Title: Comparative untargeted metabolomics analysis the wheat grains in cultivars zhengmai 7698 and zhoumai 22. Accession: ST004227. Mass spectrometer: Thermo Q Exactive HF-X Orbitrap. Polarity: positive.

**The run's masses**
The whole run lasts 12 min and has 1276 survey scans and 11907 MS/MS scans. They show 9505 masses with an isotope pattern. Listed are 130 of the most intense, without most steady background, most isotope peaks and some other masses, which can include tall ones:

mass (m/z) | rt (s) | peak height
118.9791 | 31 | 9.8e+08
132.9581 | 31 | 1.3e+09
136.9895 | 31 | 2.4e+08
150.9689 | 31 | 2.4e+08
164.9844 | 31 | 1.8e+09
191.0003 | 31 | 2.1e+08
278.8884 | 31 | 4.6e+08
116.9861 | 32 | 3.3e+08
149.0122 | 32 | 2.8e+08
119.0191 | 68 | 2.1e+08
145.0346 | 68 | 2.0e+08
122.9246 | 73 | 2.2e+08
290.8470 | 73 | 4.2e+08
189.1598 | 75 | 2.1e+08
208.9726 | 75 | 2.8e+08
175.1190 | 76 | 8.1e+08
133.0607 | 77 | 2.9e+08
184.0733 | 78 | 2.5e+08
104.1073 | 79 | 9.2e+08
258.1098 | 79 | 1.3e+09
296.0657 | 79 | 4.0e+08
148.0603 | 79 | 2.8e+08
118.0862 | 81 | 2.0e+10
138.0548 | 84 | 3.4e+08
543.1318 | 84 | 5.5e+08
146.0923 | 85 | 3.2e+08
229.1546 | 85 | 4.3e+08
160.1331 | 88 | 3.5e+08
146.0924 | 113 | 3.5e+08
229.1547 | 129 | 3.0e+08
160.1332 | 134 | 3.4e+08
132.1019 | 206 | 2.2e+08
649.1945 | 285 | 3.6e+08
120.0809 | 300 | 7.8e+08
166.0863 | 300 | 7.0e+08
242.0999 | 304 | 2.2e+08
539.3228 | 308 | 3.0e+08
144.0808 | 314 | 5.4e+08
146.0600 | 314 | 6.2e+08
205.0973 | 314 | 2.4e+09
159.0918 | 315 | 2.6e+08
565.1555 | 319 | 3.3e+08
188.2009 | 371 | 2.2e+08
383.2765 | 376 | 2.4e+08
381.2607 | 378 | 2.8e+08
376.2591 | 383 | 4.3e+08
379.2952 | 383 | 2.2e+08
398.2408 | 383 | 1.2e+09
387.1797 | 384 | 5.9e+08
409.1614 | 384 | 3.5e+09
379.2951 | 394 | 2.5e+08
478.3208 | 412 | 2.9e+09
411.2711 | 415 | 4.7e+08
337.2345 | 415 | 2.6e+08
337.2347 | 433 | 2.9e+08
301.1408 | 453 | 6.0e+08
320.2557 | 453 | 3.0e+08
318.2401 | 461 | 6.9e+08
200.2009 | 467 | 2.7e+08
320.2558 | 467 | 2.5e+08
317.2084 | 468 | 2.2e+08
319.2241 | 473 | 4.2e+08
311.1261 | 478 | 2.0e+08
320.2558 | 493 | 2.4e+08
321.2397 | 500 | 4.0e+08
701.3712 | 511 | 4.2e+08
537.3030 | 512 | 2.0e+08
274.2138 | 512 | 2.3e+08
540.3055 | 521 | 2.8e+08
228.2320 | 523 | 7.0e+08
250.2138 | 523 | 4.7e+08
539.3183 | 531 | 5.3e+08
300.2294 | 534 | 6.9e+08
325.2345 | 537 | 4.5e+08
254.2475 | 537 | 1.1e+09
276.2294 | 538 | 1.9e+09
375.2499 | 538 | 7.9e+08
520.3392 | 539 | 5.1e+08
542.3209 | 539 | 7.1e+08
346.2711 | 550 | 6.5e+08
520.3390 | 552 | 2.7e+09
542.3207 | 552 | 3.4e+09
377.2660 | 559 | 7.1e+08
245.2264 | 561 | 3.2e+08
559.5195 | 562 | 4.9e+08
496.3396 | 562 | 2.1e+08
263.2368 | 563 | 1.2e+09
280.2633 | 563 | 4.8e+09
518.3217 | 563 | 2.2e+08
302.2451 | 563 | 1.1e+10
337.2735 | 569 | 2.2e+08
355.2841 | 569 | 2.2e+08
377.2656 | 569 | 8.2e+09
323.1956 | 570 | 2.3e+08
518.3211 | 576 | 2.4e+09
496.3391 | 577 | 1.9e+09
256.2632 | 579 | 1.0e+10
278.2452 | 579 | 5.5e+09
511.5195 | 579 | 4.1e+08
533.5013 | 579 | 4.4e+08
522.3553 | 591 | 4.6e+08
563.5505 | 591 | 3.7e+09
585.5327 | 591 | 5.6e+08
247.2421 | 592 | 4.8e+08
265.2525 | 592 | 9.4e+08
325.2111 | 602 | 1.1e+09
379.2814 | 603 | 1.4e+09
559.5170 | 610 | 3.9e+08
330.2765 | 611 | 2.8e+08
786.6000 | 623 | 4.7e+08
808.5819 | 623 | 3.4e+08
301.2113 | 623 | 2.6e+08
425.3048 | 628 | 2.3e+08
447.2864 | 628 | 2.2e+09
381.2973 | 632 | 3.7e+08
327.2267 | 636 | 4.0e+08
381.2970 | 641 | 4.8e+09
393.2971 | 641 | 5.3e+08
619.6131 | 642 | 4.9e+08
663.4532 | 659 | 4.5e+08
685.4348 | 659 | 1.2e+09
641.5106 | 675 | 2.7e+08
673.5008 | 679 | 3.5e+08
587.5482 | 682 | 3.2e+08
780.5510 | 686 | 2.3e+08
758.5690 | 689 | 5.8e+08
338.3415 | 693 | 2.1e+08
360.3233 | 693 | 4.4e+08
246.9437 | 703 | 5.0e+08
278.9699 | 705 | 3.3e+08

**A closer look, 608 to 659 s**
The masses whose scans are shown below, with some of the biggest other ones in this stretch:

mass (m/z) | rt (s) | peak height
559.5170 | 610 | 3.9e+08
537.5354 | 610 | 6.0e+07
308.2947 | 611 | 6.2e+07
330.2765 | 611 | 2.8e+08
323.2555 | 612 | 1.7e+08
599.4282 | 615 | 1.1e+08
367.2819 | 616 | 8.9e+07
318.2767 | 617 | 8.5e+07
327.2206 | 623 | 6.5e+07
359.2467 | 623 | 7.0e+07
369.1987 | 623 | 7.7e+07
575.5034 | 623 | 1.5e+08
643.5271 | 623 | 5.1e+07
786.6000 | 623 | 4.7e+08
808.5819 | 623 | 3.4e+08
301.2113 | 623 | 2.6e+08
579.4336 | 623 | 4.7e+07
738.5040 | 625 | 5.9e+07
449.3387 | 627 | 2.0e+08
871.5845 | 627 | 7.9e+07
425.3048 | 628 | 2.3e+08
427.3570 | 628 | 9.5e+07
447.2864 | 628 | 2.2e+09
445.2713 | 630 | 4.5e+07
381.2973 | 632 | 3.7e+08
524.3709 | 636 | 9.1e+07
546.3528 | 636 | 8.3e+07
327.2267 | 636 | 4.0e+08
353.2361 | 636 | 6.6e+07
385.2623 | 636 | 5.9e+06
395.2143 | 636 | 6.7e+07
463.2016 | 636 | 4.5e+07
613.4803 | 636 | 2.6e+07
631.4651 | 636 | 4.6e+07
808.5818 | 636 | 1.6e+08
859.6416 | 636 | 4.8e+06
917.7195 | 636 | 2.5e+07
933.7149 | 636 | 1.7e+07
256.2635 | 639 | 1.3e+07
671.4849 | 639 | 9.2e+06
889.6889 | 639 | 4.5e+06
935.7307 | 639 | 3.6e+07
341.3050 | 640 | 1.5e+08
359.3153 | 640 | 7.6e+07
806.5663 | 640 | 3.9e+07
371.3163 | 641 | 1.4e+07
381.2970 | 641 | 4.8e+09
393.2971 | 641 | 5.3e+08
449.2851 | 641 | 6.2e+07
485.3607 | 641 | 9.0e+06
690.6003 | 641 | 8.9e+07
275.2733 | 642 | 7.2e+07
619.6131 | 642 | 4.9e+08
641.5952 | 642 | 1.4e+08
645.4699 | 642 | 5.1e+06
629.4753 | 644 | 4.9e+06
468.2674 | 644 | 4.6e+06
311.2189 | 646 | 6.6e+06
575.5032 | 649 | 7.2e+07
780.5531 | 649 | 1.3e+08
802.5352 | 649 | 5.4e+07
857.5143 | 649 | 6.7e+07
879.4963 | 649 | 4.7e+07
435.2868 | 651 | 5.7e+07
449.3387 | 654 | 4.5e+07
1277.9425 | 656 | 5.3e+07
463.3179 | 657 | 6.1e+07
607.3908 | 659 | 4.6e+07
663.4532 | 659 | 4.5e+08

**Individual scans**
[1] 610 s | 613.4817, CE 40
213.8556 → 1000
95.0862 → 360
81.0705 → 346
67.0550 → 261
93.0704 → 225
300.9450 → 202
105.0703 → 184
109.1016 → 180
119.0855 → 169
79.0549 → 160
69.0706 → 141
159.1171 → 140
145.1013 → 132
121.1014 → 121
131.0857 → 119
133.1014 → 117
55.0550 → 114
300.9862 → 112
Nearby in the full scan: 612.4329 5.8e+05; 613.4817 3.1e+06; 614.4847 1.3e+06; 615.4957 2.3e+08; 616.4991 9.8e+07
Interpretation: Composition C39H65O5+; not identified further. Estimated probability 0.99.
Peaks: 55.0550 = C4H7+ | 67.0550 = C5H7+ | 69.0706 = C5H9+ | 79.0549 = C6H7+ | 81.0705 = C6H9+ | 93.0704 = C7H9+ | 95.0862 = C7H11+ | 105.0703 = C8H9+ | 109.1016 = C8H13+ | 119.0855 = C9H11+ | 121.1014 = C9H13+ | 131.0857 = C10H11+ | 133.1014 = C10H13+ | 145.1013 = C11H13+ | 159.1171 = C12H15+

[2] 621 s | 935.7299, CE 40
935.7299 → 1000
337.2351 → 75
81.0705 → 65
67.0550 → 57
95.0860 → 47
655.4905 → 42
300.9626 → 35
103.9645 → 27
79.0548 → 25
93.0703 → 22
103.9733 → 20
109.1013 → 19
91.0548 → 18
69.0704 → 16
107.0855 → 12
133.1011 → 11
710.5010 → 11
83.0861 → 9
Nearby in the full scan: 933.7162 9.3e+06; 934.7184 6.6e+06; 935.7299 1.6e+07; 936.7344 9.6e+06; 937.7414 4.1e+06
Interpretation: Best ion formula, uncertain: C57H100NaO8+. Estimated probability 0.63.
Peaks: 67.0550 = C5H7+ | 69.0704 = C5H9+ | 79.0548 = C6H7+ | 81.0705 = C6H9+ | 83.0861 = C6H11+ | 91.0548 = C7H7+ | 93.0703 = C7H9+ | 95.0860 = C7H11+ | 107.0855 = C8H11+ | 109.1013 = C8H13+ | 133.1011 = C10H13+ | 337.2351 = C18H34NaO4+ | 655.4905 = C39H68NaO6+ | 935.7299 = C57H100NaO8+ precursor

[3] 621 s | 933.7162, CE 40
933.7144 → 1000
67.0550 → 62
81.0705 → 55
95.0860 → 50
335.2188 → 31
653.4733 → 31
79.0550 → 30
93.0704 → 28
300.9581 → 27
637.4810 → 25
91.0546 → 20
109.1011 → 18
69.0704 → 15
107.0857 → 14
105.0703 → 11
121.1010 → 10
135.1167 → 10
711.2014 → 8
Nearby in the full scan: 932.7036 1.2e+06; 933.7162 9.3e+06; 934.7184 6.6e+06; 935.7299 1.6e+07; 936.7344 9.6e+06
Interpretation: Best ion formula, uncertain: C57H98NaO8+.
Peaks: 67.0550 = C5H7+ | 69.0704 = C5H9+ | 79.0550 = C6H7+ | 81.0705 = C6H9+ | 91.0546 = C7H7+ | 93.0704 = C7H9+ | 95.0860 = C7H11+ | 105.0703 = C8H9+ | 107.0857 = C8H11+ | 109.1011 = C8H13+ | 121.1010 = C9H13+ | 135.1167 = C10H15+ | 335.2188 = C18H32NaO4+ | 637.4810 = C39H66NaO5+ | 933.7144 = C57H98NaO8+ precursor

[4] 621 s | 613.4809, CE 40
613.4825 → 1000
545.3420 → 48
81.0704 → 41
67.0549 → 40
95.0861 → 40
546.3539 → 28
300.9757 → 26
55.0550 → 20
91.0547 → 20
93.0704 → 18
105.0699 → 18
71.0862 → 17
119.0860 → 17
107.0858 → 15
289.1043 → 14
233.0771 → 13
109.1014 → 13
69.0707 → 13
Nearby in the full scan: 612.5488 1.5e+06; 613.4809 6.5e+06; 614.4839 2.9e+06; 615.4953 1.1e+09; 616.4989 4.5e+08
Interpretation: Composition C39H65O5+; not identified further. This scan alone may not settle the call. Estimated probability 0.98.
Peaks: 55.0550 = C4H7+ | 67.0549 = C5H7+ | 69.0707 = C5H9+ | 71.0862 = C5H11+ | 81.0704 = C6H9+ | 91.0547 = C7H7+ | 93.0704 = C7H9+ | 95.0861 = C7H11+ | 105.0699 = C8H9+ | 107.0858 = C8H11+ | 109.1014 = C8H13+ | 119.0860 = C9H11+ | 613.4825 = C39H65O5+ precursor

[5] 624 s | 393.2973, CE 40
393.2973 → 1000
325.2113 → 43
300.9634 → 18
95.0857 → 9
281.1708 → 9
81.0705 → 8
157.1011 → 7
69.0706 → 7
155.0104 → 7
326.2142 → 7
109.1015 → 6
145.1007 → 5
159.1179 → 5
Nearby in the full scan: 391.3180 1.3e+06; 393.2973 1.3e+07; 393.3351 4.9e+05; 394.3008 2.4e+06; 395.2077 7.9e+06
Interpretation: Composition C22H42NaO4+; not identified further. This scan alone may not settle the call.

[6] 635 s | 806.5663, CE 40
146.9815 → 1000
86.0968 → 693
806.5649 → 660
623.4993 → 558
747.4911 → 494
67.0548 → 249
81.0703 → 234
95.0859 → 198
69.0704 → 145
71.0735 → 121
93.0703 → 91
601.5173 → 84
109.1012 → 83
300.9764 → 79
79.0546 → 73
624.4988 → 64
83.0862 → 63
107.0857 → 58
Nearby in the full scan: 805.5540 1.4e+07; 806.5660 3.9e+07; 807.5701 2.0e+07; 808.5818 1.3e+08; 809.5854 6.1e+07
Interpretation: C44H82NNaO8P+; most likely C44H82NO8P as [M+Na]+. No structure assigned. Estimated probability 0.83. Likely class: Glycerophospholipids.
Peaks: 67.0548 = C5H7+ | 69.0704 = C5H9+ | 79.0546 = C6H7+ | 81.0703 = C6H9+ | 83.0862 = C6H11+ | 86.0968 = C5H12N+ | 93.0703 = C7H9+ | 95.0859 = C7H11+ | 107.0857 = C8H11+ | 109.1012 = C8H13+ | 146.9815 = C2H5NaO4P+ | 601.5173 = C37H70NaO4+ | 806.5649 = C44H82NNaO8P+ precursor

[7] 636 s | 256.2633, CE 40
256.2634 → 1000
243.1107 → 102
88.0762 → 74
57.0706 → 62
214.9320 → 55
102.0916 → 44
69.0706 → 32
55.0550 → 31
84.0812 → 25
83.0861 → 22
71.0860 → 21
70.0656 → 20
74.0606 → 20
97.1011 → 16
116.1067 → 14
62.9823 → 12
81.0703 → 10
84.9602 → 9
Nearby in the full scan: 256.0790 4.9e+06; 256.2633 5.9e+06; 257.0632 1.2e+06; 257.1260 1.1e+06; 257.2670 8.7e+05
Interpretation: [M+H]+ of C16H33NO; a weak lead is Palmitamide, CCCCCCCCCCCCCCCC(N)=O or something close to it. Estimated probability 0.63.
Peaks: 55.0550 = C4H7+ | 57.0706 = C4H9+ (C12H25NO lost) | 69.0706 = C5H9+ (C11H25NO lost) | 70.0656 = C4H8N+ (C12H26O lost) | 71.0860 = C5H11+ (C11H23NO lost) | 74.0606 = C3H8NO+ (C13H26 lost) | 81.0703 = C6H9+ | 83.0861 = C6H11+ (C10H23NO lost) | 84.0812 = C5H10N+ (C11H24O lost) | 88.0762 = C4H10NO+ (C12H24 lost) | 97.1011 = C7H13+ (C9H21NO lost) | 102.0916 = C5H12NO+ (C11H22 lost) | 116.1067 = C6H14NO+ (C10H20 lost) | 256.2634 = C16H34NO+ precursor

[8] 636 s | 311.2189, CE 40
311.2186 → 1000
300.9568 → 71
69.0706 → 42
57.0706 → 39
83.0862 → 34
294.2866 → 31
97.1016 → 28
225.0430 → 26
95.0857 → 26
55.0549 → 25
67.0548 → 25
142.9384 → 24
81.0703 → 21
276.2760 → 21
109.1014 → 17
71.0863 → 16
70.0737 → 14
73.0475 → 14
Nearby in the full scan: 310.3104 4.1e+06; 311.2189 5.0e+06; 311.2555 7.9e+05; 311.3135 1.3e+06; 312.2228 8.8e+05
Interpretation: Best ion formula, uncertain: C16H32NaO4+. Estimated probability 0.63.
Peaks: 55.0549 = C4H7+ | 57.0706 = C4H9+ | 67.0548 = C5H7+ | 69.0706 = C5H9+ | 71.0863 = C5H11+ | 81.0703 = C6H9+ | 83.0862 = C6H11+ | 95.0857 = C7H11+ | 97.1016 = C7H13+ | 109.1014 = C8H13+ | 311.2186 = C16H32NaO4+ precursor

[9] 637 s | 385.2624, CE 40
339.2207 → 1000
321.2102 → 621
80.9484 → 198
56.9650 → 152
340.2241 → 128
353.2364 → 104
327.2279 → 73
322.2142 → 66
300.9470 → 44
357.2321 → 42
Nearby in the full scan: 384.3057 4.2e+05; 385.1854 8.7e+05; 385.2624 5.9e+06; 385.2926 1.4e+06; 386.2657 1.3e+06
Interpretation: Losses from the precursor: CH4O to 353.2364, C2H6O to 339.2207. Formula: undetermined. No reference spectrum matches.

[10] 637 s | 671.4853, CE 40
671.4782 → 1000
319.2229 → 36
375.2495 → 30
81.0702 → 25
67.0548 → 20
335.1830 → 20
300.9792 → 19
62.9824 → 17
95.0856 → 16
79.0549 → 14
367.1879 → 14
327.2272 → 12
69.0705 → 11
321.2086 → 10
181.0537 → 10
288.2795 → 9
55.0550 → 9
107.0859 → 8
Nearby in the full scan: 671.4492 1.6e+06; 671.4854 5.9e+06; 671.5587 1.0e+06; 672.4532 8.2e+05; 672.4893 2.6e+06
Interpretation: Fragments with one fitting formula: 107.0859 C8H11+, 95.0856 C7H11+, 81.0702 C6H9+, 79.0549 C6H7+, 69.0705 C5H9+, 67.0548 C5H7+, 55.0550 C4H7+. Formula: undetermined. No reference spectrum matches.

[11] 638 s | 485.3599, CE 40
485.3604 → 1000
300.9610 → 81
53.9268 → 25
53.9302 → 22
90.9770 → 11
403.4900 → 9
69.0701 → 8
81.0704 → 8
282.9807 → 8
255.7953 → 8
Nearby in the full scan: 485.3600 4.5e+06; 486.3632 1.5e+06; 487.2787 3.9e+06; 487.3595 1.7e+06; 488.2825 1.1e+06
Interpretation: Fragments with one fitting formula: 81.0704 C6H9+, 69.0701 C5H9+. Formula: undetermined. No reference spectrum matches.

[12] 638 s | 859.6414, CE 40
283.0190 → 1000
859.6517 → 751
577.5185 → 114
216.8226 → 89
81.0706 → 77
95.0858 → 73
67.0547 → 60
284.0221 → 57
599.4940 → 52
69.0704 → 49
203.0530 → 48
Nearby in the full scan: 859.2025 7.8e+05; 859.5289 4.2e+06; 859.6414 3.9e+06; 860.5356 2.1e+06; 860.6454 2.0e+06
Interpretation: Fragments with one fitting formula: 95.0858 C7H11+, 81.0706 C6H9+, 67.0547 C5H7+. Formula: undetermined. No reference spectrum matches. The spectrum may be mixed.

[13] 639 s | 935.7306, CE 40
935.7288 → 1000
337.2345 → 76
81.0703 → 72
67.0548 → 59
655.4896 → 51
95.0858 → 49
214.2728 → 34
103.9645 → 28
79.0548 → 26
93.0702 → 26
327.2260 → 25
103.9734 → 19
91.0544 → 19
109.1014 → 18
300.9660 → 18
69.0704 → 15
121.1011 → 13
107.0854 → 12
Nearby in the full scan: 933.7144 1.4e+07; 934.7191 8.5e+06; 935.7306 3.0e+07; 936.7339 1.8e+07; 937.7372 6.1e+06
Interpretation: Best ion formula, uncertain: C57H100NaO8+. Estimated probability 0.63.
Peaks: 67.0548 = C5H7+ | 69.0704 = C5H9+ | 79.0548 = C6H7+ | 81.0703 = C6H9+ | 91.0544 = C7H7+ | 93.0702 = C7H9+ | 95.0858 = C7H11+ | 107.0854 = C8H11+ | 109.1014 = C8H13+ | 121.1011 = C9H13+ | 337.2345 = C18H34NaO4+ | 655.4896 = C39H68NaO6+ | 935.7288 = C57H100NaO8+ precursor

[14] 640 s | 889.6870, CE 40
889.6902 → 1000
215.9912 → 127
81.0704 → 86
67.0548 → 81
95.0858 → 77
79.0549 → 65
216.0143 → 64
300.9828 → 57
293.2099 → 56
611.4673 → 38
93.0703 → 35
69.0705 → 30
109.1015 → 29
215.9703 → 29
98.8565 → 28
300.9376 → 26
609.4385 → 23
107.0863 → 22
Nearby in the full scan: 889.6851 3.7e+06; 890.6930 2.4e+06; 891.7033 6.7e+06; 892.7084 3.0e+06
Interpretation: Fragments with one fitting formula: 109.1015 C8H13+, 107.0863 C8H11+, 95.0858 C7H11+, 93.0703 C7H9+, 81.0704 C6H9+, 79.0549 C6H7+, 69.0705 C5H9+, 67.0548 C5H7+. Formula: undetermined. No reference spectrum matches.

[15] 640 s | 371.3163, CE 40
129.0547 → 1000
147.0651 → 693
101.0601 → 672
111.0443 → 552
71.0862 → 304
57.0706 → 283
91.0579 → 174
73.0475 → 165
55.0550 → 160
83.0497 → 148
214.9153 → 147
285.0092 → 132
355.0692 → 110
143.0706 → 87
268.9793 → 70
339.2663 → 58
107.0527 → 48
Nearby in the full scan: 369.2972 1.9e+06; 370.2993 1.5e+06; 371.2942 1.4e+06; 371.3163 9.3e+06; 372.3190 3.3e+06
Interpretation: [M+H]+ of C22H42O4. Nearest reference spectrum Di(2-ethylhexyl) adipate, CCCCC(CC)COC(=O)CCCCC(=O)OCC(CC)CCCC; the fit is partial, so an isomer is as likely. (Lipids and lipid-like molecules / Fatty Acyls).
Peaks: 55.0550 = C4H7+ | 57.0706 = C4H9+ | 71.0862 = C5H11+ | 83.0497 = C5H7O+ | 101.0601 = C5H9O2+ | 111.0443 = C6H7O2+ | 129.0547 = C6H9O3+ | 147.0651 = C6H11O4+

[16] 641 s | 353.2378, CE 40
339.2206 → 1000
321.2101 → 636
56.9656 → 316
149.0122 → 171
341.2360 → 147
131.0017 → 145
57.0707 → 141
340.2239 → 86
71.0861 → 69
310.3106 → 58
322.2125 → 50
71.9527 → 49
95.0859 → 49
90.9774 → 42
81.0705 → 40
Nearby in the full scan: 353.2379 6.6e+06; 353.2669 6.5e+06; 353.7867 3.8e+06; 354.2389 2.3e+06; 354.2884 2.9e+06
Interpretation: Fragments with one fitting formula: 71.0861 C5H11+, 57.0707 C4H9+. Formula: undetermined. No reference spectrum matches. The spectrum may be mixed.

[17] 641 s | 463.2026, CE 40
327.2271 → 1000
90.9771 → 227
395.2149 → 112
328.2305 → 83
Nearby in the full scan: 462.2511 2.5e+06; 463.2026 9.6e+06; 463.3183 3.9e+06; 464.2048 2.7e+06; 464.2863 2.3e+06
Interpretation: Formula: undetermined. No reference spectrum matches.

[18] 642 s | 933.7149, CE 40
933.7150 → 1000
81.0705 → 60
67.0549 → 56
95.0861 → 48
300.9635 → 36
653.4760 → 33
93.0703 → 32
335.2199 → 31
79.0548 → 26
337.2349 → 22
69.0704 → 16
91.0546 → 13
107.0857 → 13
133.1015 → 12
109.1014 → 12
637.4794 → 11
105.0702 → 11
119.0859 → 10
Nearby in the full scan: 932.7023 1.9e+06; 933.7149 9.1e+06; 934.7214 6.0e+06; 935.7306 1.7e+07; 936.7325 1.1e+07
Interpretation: Best ion formula, uncertain: C57H98NaO8+.
Peaks: 67.0549 = C5H7+ | 69.0704 = C5H9+ | 79.0548 = C6H7+ | 81.0705 = C6H9+ | 91.0546 = C7H7+ | 93.0703 = C7H9+ | 95.0861 = C7H11+ | 105.0702 = C8H9+ | 107.0857 = C8H11+ | 109.1014 = C8H13+ | 119.0859 = C9H11+ | 133.1015 = C10H13+ | 335.2199 = C18H32NaO4+ | 337.2349 = C18H34NaO4+ | 637.4794 = C39H66NaO5+ | 653.4760 = C39H66NaO6+ | 933.7150 = C57H98NaO8+ precursor

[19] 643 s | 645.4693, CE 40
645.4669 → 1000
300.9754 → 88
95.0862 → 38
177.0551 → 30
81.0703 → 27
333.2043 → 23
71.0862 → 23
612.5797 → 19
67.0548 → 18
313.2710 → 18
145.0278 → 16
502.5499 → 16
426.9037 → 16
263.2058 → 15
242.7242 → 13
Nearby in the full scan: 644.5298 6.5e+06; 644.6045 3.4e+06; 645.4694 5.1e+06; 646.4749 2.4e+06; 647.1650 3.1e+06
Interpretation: Fragments with one fitting formula: 95.0862 C7H11+, 81.0703 C6H9+, 71.0862 C5H11+, 67.0548 C5H7+. Formula: undetermined. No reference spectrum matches.

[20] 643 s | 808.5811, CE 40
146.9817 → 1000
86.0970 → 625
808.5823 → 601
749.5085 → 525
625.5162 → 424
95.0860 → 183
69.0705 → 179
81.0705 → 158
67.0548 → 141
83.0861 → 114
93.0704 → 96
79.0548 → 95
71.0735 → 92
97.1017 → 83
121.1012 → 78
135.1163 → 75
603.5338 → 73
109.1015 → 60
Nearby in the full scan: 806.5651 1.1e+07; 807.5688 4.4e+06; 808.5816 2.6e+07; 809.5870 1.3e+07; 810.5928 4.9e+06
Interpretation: Best ion formula, uncertain: C44H84NNaO8P+. Estimated probability 0.77.
Peaks: 67.0548 = C5H7+ | 69.0705 = C5H9+ | 79.0548 = C6H7+ | 81.0705 = C6H9+ | 83.0861 = C6H11+ | 86.0970 = C5H12N+ | 93.0704 = C7H9+ | 95.0860 = C7H11+ | 97.1017 = C7H13+ | 109.1015 = C8H13+ | 121.1012 = C9H13+ | 135.1163 = C10H15+ | 146.9817 = C2H5NaO4P+ | 749.5085 = C41H75NaO8P+ (C3H9N lost) | 808.5823 = C44H84NNaO8P+ precursor

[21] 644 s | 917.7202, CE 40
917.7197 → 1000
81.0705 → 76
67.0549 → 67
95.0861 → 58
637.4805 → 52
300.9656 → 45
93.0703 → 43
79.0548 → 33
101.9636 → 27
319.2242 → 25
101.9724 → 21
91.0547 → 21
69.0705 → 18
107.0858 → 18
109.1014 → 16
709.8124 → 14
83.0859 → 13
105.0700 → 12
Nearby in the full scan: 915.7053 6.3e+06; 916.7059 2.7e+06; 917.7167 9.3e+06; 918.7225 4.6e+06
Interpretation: Best ion formula, uncertain: C57H98NaO7+.
Peaks: 67.0549 = C5H7+ | 69.0705 = C5H9+ | 79.0548 = C6H7+ | 81.0705 = C6H9+ | 83.0859 = C6H11+ | 91.0547 = C7H7+ | 93.0703 = C7H9+ | 95.0861 = C7H11+ | 105.0700 = C8H9+ | 107.0858 = C8H11+ | 109.1014 = C8H13+ | 319.2242 = C18H32NaO3+ | 637.4805 = C39H66NaO5+ | 917.7197 = C57H98NaO7+ precursor

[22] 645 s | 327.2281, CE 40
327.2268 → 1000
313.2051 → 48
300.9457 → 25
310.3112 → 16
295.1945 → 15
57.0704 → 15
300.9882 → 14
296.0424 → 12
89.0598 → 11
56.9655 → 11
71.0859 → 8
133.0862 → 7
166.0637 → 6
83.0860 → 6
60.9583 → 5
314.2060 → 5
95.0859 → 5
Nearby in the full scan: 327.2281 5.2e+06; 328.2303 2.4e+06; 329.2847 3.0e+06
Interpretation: Fragments with one fitting formula: 133.0862 C6H13O3+, 95.0859 C7H11+, 89.0598 C4H9O2+, 83.0860 C6H11+, 71.0859 C5H11+, 57.0704 C4H9+. Often a marker: 89.0598 (polyethylene glycol unit); isomers are possible. Formula: undetermined. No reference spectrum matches.

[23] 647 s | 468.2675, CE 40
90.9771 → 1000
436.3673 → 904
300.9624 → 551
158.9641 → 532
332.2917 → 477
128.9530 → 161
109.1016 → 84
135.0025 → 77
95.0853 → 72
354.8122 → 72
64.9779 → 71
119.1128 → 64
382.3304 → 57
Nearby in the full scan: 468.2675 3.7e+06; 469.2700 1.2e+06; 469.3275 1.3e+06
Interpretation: Fragments with one fitting formula: 109.1016 C8H13+, 95.0853 C7H11+. Formula: undetermined. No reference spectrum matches.

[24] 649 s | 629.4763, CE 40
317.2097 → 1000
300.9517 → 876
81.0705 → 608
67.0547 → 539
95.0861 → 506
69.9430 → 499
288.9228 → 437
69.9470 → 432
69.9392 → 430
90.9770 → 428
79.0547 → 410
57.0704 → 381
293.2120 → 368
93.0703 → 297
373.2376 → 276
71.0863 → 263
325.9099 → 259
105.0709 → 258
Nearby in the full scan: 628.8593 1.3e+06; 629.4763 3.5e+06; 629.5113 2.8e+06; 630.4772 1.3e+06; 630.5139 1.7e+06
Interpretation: Best ion formula, uncertain: C37H66NaO6+. The spectrum may be mixed.
Peaks: 57.0704 = C4H9+ | 67.0547 = C5H7+ | 71.0863 = C5H11+ | 79.0547 = C6H7+ | 81.0705 = C6H9+ | 93.0703 = C7H9+ | 95.0861 = C7H11+ | 105.0709 = C8H9+ | 293.2120 = C18H29O3+ | 317.2097 = C18H30NaO3+ | 373.2376 = C21H34NaO4+

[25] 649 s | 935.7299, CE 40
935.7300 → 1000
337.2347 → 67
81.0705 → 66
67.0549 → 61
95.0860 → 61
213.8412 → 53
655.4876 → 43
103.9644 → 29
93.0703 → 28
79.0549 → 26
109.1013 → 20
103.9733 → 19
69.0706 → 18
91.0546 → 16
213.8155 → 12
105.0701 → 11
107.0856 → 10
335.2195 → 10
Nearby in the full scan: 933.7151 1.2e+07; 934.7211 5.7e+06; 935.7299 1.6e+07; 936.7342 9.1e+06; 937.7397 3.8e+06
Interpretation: Fragments with one fitting formula: 109.1013 C8H13+, 107.0856 C8H11+, 105.0701 C8H9+, 95.0860 C7H11+, 93.0703 C7H9+, 91.0546 C7H7+, 81.0705 C6H9+, 79.0549 C6H7+, 69.0706 C5H9+, 67.0549 C5H7+. Often a marker: 91.0546 (benzyl or tropylium); isomers are possible. Formula: undetermined. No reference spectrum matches.

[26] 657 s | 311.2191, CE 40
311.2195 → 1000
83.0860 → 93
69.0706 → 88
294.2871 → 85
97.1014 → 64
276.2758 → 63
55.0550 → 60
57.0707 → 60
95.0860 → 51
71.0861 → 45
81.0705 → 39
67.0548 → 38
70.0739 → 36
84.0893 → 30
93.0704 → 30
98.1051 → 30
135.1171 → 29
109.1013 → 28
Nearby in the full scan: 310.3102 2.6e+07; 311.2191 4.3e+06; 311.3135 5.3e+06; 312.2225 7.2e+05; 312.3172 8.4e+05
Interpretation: Best ion formula, uncertain: C16H32NaO4+. Estimated probability 0.76. The spectrum may be mixed.
Peaks: 55.0550 = C4H7+ | 57.0707 = C4H9+ | 67.0548 = C5H7+ | 69.0706 = C5H9+ | 71.0861 = C5H11+ | 81.0705 = C6H9+ | 83.0860 = C6H11+ | 93.0704 = C7H9+ | 95.0860 = C7H11+ | 97.1014 = C7H13+ | 109.1013 = C8H13+ | 135.1171 = C10H15+ | 311.2195 = C16H32NaO4+ precursor

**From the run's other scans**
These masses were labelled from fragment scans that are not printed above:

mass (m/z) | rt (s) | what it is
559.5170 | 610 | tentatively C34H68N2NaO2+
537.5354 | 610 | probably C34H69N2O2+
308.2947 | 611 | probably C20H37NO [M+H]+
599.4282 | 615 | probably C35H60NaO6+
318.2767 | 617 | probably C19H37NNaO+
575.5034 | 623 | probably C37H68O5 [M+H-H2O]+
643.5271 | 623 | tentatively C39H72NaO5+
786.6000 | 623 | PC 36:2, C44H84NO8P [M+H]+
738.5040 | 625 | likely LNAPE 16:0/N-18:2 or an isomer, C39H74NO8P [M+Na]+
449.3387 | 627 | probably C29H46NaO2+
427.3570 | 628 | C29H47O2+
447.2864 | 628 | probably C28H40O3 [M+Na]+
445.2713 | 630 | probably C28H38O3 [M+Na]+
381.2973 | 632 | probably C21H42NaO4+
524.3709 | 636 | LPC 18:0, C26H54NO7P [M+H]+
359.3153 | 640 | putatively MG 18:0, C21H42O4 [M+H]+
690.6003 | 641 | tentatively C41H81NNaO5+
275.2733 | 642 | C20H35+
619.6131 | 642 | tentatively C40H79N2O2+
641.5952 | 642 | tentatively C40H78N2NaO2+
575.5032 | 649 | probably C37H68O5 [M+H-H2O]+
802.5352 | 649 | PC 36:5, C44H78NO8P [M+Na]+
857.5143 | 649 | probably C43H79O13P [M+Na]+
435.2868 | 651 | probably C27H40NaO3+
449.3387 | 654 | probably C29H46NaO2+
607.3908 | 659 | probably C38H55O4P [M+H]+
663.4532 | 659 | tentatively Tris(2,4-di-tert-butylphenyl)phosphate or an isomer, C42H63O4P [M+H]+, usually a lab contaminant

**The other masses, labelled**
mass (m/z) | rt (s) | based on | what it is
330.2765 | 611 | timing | probably [M+Na]+ of the molecule that gives 308.2947 (C20H37NO)
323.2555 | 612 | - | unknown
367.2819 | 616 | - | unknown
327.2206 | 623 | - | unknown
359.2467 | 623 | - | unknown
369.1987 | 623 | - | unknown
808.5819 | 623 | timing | probably [M+Na]+ of the molecule that gives 786.6000 (PC 36:2)
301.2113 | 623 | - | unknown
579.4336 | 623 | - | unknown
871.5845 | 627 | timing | probably [2M+Na]+ of the molecule that gives 447.2864 (C28H40O3)
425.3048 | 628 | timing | probably [M+H]+ of the molecule that gives 447.2864 (C28H40O3)
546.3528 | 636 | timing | probably [M+Na]+ of the molecule that gives 524.3709 (LPC 18:0)
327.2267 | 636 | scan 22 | unknown
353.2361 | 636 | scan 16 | unknown
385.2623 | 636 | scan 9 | unknown
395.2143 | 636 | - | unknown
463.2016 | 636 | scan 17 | unknown
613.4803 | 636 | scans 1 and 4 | C39H65O5+
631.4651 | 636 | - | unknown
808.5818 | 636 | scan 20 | tentatively C44H84NNaO8P+
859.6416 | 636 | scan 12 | unknown
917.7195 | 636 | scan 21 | tentatively C57H98NaO7+
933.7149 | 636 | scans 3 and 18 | tentatively C57H98NaO8+
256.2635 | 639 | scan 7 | tentatively Palmitamide or an isomer, C16H33NO [M+H]+, usually a lab contaminant
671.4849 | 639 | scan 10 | unknown
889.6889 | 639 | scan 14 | unknown
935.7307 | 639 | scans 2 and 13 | tentatively C57H100NaO8+
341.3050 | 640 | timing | probably [M+H-H2O]+ of the molecule that gives 359.3153 (putatively MG 18:0)
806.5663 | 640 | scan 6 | probably C44H82NO8P [M+Na]+
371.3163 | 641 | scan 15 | tentatively Di(2-ethylhexyl) adipate or an isomer, C22H42O4 [M+H]+, usually a lab contaminant
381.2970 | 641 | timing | probably [M+Na]+ of the molecule that gives 359.3153 (putatively MG 18:0)
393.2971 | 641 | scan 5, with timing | probably [M+Na]+ of the molecule that gives 371.3163 (tentatively Di(2-ethylhexyl) adipate or an isomer), usually a lab contaminant
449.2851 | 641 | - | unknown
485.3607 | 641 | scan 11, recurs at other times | unknown (perhaps background, or a peak's tail)
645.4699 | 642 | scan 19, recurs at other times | unknown (perhaps background, or a peak's tail)
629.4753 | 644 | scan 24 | tentatively C37H66NaO6+ (the spectrum may be mixed)
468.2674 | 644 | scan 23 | unknown
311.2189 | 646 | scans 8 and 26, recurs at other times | tentatively C16H32NaO4+ (perhaps background, or a peak's tail)
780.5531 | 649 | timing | probably [M+H]+ of the molecule that gives 802.5352 (PC 36:5)
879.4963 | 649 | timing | probably [M+2Na-H]+ of the molecule that gives 857.5143 (C43H79O13P)
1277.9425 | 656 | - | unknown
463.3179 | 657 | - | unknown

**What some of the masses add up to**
- At 611 s, 2 masses probably come from one molecule, C20H37NO: 308.2947 [M+H]+ and 330.2765 [M+Na]+.
- At 623 s, 2 masses probably come from one molecule, PC 36:2 (C44H84NO8P): 786.6000 [M+H]+ and 808.5819 [M+Na]+.
- At 628 s, 3 masses probably come from one molecule, C28H40O3: 447.2864 [M+Na]+, 425.3048 [M+H]+ and 871.5845 [2M+Na]+.
- At 636 s, 2 masses probably come from one molecule, LPC 18:0 (C26H54NO7P): 524.3709 [M+H]+ and 546.3528 [M+Na]+.
- At 640 s, 3 masses probably come from one molecule, putatively MG 18:0 (C21H42O4): 359.3153 [M+H]+, 381.2970 [M+Na]+ and 341.3050 [M+H-H2O]+.
- At 641 s, 2 masses probably come from one molecule, tentatively Di(2-ethylhexyl) adipate or an isomer (C22H42O4), usually a lab contaminant: 371.3163 [M+H]+ and 393.2971 [M+Na]+.
- At 649 s, 2 masses probably come from one molecule, PC 36:5 (C44H78NO8P): 802.5352 [M+Na]+ and 780.5531 [M+H]+.
- At 649 s, 2 masses probably come from one molecule, C43H79O13P: 857.5143 [M+Na]+ and 879.4963 [M+2Na-H]+.